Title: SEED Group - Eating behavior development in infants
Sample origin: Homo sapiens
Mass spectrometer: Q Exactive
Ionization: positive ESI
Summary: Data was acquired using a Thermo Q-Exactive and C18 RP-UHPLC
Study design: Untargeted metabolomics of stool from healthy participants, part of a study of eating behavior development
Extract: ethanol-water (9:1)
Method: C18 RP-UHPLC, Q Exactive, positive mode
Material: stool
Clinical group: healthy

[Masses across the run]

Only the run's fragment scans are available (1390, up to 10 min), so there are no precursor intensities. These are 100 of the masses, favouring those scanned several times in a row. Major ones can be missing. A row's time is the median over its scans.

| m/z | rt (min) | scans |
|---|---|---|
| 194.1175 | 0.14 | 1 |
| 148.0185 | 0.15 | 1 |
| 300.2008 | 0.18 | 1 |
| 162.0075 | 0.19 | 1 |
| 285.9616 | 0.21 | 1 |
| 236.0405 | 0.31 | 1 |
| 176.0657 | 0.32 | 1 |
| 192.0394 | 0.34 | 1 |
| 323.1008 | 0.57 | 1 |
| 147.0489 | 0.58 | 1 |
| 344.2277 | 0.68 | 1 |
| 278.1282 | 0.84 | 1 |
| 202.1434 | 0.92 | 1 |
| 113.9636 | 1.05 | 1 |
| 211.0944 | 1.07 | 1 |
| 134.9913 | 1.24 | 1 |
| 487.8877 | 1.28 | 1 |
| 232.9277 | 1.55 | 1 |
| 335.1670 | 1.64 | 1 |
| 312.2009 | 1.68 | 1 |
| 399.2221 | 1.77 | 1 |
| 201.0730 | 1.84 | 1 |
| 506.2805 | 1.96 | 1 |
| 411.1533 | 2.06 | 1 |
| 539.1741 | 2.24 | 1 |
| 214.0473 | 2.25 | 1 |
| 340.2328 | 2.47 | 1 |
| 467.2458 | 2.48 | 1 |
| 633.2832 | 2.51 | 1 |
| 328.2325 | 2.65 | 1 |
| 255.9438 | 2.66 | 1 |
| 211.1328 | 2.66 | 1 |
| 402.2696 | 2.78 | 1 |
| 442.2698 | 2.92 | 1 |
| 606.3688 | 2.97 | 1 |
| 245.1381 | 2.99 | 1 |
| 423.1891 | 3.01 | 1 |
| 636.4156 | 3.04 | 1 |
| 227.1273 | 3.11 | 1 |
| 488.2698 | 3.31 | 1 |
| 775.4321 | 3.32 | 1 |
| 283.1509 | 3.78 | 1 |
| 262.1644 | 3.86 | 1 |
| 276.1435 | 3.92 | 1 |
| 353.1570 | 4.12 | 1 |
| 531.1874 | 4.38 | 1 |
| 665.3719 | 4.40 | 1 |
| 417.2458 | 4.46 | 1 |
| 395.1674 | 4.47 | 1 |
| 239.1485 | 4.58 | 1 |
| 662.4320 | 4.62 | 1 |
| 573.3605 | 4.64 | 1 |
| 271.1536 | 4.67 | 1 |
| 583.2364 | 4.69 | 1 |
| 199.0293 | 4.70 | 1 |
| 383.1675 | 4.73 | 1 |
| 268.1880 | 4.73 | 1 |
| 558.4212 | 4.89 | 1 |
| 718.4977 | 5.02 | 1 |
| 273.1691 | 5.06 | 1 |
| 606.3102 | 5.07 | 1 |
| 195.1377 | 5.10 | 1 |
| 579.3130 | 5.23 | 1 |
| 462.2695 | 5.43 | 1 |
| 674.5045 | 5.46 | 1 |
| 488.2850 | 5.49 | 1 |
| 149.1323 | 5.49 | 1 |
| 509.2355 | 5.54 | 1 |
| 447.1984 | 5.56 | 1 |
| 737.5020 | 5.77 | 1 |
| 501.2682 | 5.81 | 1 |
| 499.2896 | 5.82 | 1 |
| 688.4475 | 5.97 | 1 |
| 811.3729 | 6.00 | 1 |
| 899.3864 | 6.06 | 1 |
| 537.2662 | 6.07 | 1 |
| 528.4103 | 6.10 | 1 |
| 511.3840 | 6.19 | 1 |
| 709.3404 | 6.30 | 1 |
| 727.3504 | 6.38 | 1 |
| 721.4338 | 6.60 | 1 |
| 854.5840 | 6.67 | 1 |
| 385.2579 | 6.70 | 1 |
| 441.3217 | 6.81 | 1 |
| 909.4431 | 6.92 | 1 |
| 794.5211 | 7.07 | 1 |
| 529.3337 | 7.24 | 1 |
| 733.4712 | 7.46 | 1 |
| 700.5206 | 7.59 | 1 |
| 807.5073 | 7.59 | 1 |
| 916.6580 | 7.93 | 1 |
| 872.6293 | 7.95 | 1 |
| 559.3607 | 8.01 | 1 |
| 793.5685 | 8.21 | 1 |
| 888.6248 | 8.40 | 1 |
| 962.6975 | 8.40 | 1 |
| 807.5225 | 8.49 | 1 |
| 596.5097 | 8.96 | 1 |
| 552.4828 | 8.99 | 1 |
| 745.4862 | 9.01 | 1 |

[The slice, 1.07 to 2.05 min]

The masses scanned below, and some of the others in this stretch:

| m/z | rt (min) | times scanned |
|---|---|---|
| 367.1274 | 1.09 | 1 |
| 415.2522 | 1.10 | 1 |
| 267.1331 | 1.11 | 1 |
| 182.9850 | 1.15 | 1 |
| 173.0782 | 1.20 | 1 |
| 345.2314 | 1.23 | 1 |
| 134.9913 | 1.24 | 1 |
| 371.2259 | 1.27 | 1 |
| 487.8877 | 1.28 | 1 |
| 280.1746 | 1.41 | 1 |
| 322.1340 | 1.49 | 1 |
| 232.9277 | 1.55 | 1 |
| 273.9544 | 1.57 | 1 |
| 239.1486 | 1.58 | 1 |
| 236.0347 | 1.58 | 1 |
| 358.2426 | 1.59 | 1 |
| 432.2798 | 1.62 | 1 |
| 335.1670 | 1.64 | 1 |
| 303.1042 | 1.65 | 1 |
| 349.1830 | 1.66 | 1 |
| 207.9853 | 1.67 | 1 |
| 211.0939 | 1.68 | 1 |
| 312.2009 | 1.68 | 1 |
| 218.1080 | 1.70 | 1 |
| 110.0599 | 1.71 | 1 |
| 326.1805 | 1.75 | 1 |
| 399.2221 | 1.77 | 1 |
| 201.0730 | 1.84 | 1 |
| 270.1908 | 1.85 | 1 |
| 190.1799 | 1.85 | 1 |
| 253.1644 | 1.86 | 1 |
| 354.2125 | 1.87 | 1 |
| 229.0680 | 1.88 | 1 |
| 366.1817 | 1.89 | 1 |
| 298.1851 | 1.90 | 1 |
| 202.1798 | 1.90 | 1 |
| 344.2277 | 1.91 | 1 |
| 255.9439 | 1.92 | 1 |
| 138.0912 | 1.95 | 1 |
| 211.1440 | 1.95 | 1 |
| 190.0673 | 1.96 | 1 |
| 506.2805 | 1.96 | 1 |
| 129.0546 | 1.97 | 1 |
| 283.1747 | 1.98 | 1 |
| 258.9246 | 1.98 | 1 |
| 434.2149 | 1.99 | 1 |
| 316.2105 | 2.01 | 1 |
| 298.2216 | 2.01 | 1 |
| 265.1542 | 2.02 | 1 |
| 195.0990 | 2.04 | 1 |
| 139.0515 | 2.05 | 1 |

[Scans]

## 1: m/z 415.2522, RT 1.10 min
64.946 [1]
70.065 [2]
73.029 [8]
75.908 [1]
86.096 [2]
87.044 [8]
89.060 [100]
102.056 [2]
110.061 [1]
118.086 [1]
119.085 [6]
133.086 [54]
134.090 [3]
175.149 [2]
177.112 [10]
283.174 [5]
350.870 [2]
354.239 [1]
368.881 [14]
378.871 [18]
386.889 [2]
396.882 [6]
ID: Likely Nonaethylene glycol, OCCOCCOCCOCCOCCOCCOCCOCCOCCO or a close isomer (C18H38O10, [M+H]+). (p = 0.78). Likely class: Organooxygen compounds.
Possible structures for C18H38O10 [M+H]+ (probability):
Nonaethylene glycol, OCCOCCOCCOCCOCCOCCOCCOCCOCCO (0.42)
something else (0.58)
Peaks:
283.174 = C12H27O7+
177.112 = C8H17O4+
119.085 = C9H11+
89.060 = C4H9O2+
87.044 = C4H7O2+
73.029 = C3H5O2+

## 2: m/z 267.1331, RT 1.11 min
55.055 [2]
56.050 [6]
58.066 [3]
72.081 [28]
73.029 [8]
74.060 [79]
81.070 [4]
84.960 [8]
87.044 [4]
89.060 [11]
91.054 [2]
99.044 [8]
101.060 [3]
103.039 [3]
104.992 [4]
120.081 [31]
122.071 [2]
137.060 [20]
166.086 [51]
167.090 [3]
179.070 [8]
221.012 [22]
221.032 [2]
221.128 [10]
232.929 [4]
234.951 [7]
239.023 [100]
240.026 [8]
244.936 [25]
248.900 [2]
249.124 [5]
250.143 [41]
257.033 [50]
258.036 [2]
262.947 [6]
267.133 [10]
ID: Ion formula C13H19N2O4+; adduct and structure open. This scan alone may not settle the call.

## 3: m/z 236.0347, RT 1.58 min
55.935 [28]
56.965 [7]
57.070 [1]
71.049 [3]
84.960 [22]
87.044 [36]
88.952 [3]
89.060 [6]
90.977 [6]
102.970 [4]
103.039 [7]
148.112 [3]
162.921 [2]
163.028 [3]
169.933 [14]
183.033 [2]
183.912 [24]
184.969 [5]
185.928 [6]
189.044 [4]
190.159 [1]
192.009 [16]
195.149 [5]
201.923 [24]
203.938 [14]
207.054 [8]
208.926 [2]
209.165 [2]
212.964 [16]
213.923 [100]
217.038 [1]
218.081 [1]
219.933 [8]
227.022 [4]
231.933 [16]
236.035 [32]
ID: Likely inorganic or metal-containing ion. (p = 0.80)

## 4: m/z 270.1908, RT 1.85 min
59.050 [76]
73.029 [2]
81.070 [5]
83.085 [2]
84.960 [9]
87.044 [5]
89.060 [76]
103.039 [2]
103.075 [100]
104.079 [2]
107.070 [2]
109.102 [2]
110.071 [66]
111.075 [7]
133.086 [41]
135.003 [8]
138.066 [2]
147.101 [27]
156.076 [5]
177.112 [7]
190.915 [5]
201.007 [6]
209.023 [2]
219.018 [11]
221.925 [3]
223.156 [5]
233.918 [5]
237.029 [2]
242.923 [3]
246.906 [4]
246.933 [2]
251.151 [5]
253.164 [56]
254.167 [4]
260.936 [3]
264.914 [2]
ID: [M+NH4]+ of C11H24O6, probably 2,5,8,11,14-Pentaoxahexadecan-16-ol, COCCOCCOCCOCCOCCO. (p = 0.90). Likely class: Organooxygen compounds.
Possible structures for C11H24O6 [M+NH4]+ (probability):
2,5,8,11,14-Pentaoxahexadecan-16-ol, COCCOCCOCCOCCOCCO (0.90)
something else (0.10)
Peaks:
253.164 = C11H25O6+ (NH3 lost)
177.112 = C8H17O4+
147.101 = C7H15O3+
103.075 = C5H11O2+
89.060 = C4H9O2+
87.044 = C4H7O2+
81.070 = C6H9+
59.050 = C3H7O+

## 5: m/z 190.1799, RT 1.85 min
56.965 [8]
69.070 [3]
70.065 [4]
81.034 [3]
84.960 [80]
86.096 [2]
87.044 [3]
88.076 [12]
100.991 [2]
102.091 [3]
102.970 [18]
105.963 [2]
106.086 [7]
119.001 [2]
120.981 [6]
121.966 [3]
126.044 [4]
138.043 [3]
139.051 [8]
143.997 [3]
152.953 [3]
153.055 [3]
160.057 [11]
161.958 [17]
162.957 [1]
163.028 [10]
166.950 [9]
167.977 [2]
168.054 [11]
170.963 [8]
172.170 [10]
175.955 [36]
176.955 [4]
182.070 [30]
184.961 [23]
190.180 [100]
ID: Likely formula C10H20O2 ([M+NH4]+, ion C10H24NO2+). Much of the strong signal is not assigned to this ion.

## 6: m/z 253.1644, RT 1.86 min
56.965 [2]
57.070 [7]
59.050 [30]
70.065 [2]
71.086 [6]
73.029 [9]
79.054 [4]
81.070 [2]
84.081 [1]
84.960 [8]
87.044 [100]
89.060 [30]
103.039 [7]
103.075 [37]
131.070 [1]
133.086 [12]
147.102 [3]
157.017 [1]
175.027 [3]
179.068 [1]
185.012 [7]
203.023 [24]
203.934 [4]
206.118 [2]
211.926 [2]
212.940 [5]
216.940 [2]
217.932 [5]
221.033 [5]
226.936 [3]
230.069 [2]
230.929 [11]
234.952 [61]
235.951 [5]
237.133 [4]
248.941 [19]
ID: Appears at about the same time as scan 4, and together they fit one molecule, C11H24O6, as [M+NH4]+ there and [M+H]+ here. Tentatively 2,5,8,11,14-Pentaoxahexadecan-16-ol, COCCOCCOCCOCCOCCO (C11H24O6, [M+H]+). (p = 0.55).
Possible structures for C11H24O6 [M+H]+ (probability):
2,5,8,11,14-Pentaoxahexadecan-16-ol, COCCOCCOCCOCCOCCO (0.55)
something else (0.45)
Peaks:
103.075 = C5H11O2+
103.039 = C4H7O3+
89.060 = C4H9O2+
87.044 = C4H7O2+
73.029 = C3H5O2+
71.086 = C5H11+
59.050 = C3H7O+
57.070 = C4H9+

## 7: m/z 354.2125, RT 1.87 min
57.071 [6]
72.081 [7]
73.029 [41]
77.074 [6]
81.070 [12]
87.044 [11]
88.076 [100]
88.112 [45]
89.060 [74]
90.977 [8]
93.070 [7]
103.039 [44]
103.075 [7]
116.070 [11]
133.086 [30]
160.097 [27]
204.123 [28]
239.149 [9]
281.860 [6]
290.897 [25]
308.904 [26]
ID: Likely formula C15H31NO8 ([M+H]+, ion C15H32NO8+). (p = 0.80). Likely class: Carboxylic acids and derivatives.
Possible structures for C15H31NO8 [M+H]+ (probability):
NCCOCCOCCOCCOCCOCCOCCC(=O)O (0.23)
something else (0.77)
Peaks:
239.149 = C10H23O6+
204.123 = C9H18NO4+
160.097 = C7H14NO3+
116.070 = C5H10NO2+
103.075 = C5H11O2+
103.039 = C4H7O3+
93.070 = C7H9+
89.060 = C4H9O2+
88.112 = C5H14N+
88.076 = C4H10NO+
87.044 = C4H7O2+
81.070 = C6H9+
73.029 = C3H5O2+
72.081 = C4H10N+
57.071 = C4H9+

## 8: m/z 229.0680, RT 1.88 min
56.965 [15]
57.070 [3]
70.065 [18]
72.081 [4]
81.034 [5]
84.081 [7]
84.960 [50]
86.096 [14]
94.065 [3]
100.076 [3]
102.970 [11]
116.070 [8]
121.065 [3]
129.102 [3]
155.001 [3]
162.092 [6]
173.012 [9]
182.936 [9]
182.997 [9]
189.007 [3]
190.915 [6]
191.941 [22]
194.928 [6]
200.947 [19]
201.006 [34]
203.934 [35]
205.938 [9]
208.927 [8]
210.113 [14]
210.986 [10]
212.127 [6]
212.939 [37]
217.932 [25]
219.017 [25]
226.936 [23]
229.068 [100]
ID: Low-mass fragments fit 94.065 C6H8N+, 70.065 C4H8N+, 57.070 C4H9+. No formula scored well. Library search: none.

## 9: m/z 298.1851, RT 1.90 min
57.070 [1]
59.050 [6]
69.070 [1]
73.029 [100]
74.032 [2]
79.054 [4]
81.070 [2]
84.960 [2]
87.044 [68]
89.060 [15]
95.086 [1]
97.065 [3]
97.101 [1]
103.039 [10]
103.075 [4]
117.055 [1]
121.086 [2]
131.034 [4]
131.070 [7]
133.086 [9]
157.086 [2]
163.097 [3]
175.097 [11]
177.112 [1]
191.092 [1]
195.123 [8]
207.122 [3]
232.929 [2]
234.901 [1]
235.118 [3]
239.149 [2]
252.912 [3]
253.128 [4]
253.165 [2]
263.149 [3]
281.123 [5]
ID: Likely formula C12H24O7 ([M+NH4]+, ion C12H28NO7+). This scan alone may not settle the call. (p = 0.84).
Possible structures for C12H24O7 [M+NH4]+ (probability):
O=CCOCCOCCOCCOCCOCCO (0.16)
1,4,7,10,13,16-hexaoxacyclooctadecan-2-ol, OC1COCCOCCOCCOCCOCCO1 (0.05)
something else (0.79)
Peaks:
195.123 = C8H19O5+
131.070 = C6H11O3+
103.075 = C5H11O2+
103.039 = C4H7O3+
89.060 = C4H9O2+
87.044 = C4H7O2+
73.029 = C3H5O2+
59.050 = C3H7O+

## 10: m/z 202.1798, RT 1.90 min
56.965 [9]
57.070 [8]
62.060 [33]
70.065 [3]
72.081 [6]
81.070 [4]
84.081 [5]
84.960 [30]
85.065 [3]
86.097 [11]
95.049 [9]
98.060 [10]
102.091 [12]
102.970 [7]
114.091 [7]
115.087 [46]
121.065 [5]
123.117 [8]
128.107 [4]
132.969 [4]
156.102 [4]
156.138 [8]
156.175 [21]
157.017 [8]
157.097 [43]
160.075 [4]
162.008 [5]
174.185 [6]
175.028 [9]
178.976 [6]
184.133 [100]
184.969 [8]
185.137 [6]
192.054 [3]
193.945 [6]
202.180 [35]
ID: Likely formula C11H23NO2 ([M+H]+, ion C11H24NO2+). Much of the strong signal is not assigned to this ion.

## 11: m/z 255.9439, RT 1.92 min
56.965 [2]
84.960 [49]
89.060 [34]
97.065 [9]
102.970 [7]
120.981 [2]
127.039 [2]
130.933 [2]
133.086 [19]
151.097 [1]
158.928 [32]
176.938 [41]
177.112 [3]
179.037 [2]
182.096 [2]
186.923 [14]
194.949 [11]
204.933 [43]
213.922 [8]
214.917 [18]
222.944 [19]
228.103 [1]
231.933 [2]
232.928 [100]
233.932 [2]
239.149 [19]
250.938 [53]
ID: Likely inorganic or metal-containing ion. (p = 0.80)

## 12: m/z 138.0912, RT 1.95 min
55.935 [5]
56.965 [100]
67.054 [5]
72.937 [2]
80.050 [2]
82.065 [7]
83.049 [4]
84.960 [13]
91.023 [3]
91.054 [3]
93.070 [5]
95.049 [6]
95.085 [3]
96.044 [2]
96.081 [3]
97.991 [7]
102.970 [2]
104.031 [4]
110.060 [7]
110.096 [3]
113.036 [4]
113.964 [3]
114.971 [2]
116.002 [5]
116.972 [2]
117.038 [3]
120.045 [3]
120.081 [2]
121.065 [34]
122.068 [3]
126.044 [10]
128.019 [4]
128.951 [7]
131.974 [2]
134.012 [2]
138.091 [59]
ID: Ion formula C8H12NO+; adduct and structure open. Much of the strong signal is not assigned to this ion.

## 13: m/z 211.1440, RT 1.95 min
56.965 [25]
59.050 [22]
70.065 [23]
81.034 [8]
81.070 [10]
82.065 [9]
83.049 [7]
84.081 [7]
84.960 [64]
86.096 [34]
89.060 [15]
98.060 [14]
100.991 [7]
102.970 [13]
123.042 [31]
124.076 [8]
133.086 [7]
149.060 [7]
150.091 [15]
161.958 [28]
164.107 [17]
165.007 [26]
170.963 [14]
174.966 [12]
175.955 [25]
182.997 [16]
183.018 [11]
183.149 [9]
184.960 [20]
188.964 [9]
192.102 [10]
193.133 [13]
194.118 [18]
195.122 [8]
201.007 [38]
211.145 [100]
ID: Ion formula C11H19N2O2+; adduct and structure open. Much of the strong signal is not assigned to this ion.

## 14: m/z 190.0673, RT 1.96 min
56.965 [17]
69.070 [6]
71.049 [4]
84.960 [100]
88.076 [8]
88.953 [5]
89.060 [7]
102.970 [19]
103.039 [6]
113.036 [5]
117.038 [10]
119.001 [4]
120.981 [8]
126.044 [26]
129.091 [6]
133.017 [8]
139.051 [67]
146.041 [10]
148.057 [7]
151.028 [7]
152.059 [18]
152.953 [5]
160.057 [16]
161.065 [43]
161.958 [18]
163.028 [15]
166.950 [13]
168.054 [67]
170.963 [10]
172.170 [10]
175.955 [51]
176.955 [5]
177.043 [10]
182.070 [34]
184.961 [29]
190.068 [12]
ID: Mass differences fit CH2O to 160.057. Low-mass fragments fit 129.091 C7H13O2+, 89.060 C4H9O2+, 88.076 C4H10NO+. No formula scored well. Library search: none.

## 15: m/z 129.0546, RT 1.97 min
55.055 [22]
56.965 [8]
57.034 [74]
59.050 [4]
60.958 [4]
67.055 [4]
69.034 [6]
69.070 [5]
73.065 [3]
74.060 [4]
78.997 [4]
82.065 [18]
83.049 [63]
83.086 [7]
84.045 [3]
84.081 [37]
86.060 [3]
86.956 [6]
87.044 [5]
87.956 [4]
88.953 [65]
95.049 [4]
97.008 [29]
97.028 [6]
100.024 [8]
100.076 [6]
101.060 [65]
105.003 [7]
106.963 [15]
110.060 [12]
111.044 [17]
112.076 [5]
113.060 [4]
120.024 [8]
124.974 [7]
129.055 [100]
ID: Mass differences fit H2O to 111.044, CO to 101.060, CH2O2 to 83.049, C2H2O3 to 55.055. Low-mass fragments fit 113.060 C6H9O2+, 111.044 C6H7O2+, 101.060 C5H9O2+, 97.028 C5H5O2+, 95.049 C6H7O+, 87.044 C4H7O2+, 83.049 C5H7O+, 69.070 C5H9+, 69.034 C4H5O+, 67.055 C5H7+, 57.034 C3H5O+, 55.055 C4H7+. No formula scored well. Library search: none.

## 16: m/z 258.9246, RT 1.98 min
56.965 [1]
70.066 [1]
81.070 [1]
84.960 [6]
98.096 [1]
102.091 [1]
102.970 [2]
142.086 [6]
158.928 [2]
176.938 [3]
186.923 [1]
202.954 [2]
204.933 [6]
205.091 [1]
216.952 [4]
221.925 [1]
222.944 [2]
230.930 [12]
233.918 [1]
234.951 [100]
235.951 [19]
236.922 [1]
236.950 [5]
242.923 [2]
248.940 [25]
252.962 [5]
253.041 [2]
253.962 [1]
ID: Likely inorganic or metal-containing ion. (p = 0.80)

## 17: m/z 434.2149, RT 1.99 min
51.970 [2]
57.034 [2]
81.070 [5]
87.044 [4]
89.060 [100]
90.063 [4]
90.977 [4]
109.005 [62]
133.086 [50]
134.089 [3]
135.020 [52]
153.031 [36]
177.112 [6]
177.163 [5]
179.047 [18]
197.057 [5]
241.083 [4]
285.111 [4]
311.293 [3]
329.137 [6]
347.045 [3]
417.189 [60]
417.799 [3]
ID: Likely formula C16H33O10P ([M+NH4]+, ion C16H37NO10P+). (p = 0.78).
Possible structures for C16H33O10P [M+NH4]+ (probability):
O=P1(O)CCOCCOCCOCCOCCOCCOCCOCCO1 (in silico) (0.18)
something else (0.82)
Peaks:
417.189 = C16H34O10P+ (NH3 lost)
329.137 = C12H26O8P+
241.083 = C8H18O6P+
197.057 = C6H14O5P+
179.047 = C6H12O4P+
177.163 = C13H21+
177.112 = C8H17O4+
153.031 = C4H10O4P+
135.020 = C4H8O3P+
109.005 = C2H6O3P+
89.060 = C4H9O2+
81.070 = C6H9+

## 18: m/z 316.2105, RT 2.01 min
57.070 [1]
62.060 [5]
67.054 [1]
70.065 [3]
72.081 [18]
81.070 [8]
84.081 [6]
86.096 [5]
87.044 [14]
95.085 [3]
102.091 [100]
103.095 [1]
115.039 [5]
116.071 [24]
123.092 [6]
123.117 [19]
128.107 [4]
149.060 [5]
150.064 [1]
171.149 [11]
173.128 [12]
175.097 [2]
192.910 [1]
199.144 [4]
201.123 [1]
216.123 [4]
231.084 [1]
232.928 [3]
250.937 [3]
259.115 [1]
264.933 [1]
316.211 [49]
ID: Likely formula C16H29NO5 ([M+H]+, ion C16H30NO5+). This scan alone may not settle the call. (p = 0.81).
Possible structures for C16H29NO5 [M+H]+ (probability):
COC(=O)CCC(=O)OCCN1C(C)(C)CC(O)CC1(C)C (0.40)
C=C(CC(=O)OC)OOCCN1C(C)(C)CC(O)CC1(C)C (0.05)
COC(=O)CCC(=O)OCCN1C(C)(C)CCC(O)C1(C)C (0.03)
something else (0.52)
Peaks:
316.211 = precursor
149.060 = C9H9O2+
123.117 = C9H15+
116.071 = C5H10NO2+
115.039 = C5H7O3+
102.091 = C5H12NO+
87.044 = C4H7O2+
86.096 = C5H12N+
84.081 = C5H10N+
81.070 = C6H9+
72.081 = C4H10N+
62.060 = C2H8NO+

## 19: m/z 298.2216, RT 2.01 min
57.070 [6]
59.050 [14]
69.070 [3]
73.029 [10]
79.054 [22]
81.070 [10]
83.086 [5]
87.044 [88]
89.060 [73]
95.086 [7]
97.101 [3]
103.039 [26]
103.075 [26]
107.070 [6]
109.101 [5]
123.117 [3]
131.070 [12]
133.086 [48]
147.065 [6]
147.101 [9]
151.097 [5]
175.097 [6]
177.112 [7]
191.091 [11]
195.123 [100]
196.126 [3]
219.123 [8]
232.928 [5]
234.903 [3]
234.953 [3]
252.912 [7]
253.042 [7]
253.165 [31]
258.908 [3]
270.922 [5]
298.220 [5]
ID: Mass differences fit C2H7N to 253.165. Low-mass fragments fit 151.097 C6H15O4+, 107.070 C4H11O3+, 95.086 C7H11+, 89.060 C4H9O2+, 87.044 C4H7O2+, 81.070 C6H9+, 79.054 C6H7+, 73.029 C3H5O2+, 59.050 C3H7O+, 57.070 C4H9+. No formula scored well. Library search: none.

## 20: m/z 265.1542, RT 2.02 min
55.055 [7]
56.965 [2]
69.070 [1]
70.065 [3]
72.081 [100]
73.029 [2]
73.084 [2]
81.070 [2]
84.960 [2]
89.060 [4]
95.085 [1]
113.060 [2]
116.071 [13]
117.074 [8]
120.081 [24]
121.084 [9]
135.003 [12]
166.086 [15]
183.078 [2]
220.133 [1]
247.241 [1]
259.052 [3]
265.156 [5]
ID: Likely Valylphenylalanine, CC(C)C(N)C(=O)NC(Cc1ccccc1)C(=O)O or a close isomer (C14H20N2O3, [M+H]+). (p = 0.74). Likely class: Carboxylic acids and derivatives.
Peaks:
265.156 = precursor
166.086 = C9H12NO2+ (C5H9NO lost)
120.081 = C8H10N+
116.071 = C5H10NO2+
72.081 = C4H10N+
55.055 = C4H7+

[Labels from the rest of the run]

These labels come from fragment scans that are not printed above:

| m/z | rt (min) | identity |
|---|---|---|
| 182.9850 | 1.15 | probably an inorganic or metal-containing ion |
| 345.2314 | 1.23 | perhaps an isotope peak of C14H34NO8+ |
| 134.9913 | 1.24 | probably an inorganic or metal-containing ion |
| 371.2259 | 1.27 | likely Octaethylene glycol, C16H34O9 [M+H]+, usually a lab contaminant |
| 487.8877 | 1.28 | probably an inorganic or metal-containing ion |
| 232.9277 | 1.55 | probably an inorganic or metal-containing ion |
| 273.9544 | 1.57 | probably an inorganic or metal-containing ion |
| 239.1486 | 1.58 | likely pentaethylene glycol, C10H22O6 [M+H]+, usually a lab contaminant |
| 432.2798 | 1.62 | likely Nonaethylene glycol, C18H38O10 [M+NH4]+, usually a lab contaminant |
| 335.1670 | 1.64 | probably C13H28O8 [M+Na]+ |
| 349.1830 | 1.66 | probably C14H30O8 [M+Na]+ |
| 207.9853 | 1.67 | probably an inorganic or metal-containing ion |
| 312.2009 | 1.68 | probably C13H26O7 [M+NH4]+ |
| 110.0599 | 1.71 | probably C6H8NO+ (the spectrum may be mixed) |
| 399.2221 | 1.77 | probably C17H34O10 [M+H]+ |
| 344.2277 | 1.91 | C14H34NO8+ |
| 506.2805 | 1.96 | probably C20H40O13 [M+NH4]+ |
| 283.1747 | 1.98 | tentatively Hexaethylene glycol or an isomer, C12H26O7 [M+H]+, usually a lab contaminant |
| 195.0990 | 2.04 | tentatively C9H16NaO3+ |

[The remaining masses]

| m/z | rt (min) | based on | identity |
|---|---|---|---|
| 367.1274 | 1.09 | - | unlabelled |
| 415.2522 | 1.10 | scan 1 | likely Nonaethylene glycol or an isomer, C18H38O10 [M+H]+, usually a lab contaminant |
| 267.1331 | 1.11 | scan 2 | probably C13H19N2O4+ |
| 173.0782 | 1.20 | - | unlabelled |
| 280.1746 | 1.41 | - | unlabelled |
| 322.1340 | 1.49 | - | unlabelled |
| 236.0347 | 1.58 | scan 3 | probably an inorganic or metal-containing ion |
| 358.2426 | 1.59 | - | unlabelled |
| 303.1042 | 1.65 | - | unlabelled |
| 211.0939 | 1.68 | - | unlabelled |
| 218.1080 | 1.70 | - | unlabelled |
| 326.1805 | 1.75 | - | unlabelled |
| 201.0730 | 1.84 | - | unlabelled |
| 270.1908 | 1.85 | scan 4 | likely 2,5,8,11,14-Pentaoxahexadecan-16-ol, C11H24O6 [M+NH4]+, usually a lab contaminant |
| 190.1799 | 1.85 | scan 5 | probably C10H20O2 [M+NH4]+ (the spectrum may be mixed) |
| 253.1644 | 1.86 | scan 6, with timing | probably [M+H]+ of the molecule that gives 270.1908 (likely 2,5,8,11,14-Pentaoxahexadecan-16-ol), usually a lab contaminant |
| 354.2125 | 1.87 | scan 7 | probably C15H31NO8 [M+H]+ |
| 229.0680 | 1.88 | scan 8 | unlabelled |
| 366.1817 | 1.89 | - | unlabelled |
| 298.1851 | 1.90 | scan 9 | probably C12H24O7 [M+NH4]+ |
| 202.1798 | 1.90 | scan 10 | probably C11H23NO2 [M+H]+ (the spectrum may be mixed) |
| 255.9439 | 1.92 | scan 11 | probably an inorganic or metal-containing ion |
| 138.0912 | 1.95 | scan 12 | probably C8H12NO+ (the spectrum may be mixed) |
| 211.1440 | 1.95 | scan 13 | probably C11H19N2O2+ (the spectrum may be mixed) |
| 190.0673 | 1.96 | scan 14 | unlabelled |
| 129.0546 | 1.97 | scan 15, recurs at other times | unlabelled (perhaps background, or a peak's tail) |
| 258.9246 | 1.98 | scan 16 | probably an inorganic or metal-containing ion |
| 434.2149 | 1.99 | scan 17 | probably C16H33O10P [M+NH4]+ |
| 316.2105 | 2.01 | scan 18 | probably C16H29NO5 [M+H]+ |
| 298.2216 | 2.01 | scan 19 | unlabelled |
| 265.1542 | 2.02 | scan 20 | likely Valylphenylalanine or an isomer, C14H20N2O3 [M+H]+ |
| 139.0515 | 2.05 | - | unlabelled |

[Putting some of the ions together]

- At 1.85 min, 2 masses probably come from one molecule, likely 2,5,8,11,14-Pentaoxahexadecan-16-ol (C11H24O6), usually a lab contaminant: 270.1908 [M+NH4]+ and 253.1644 [M+H]+.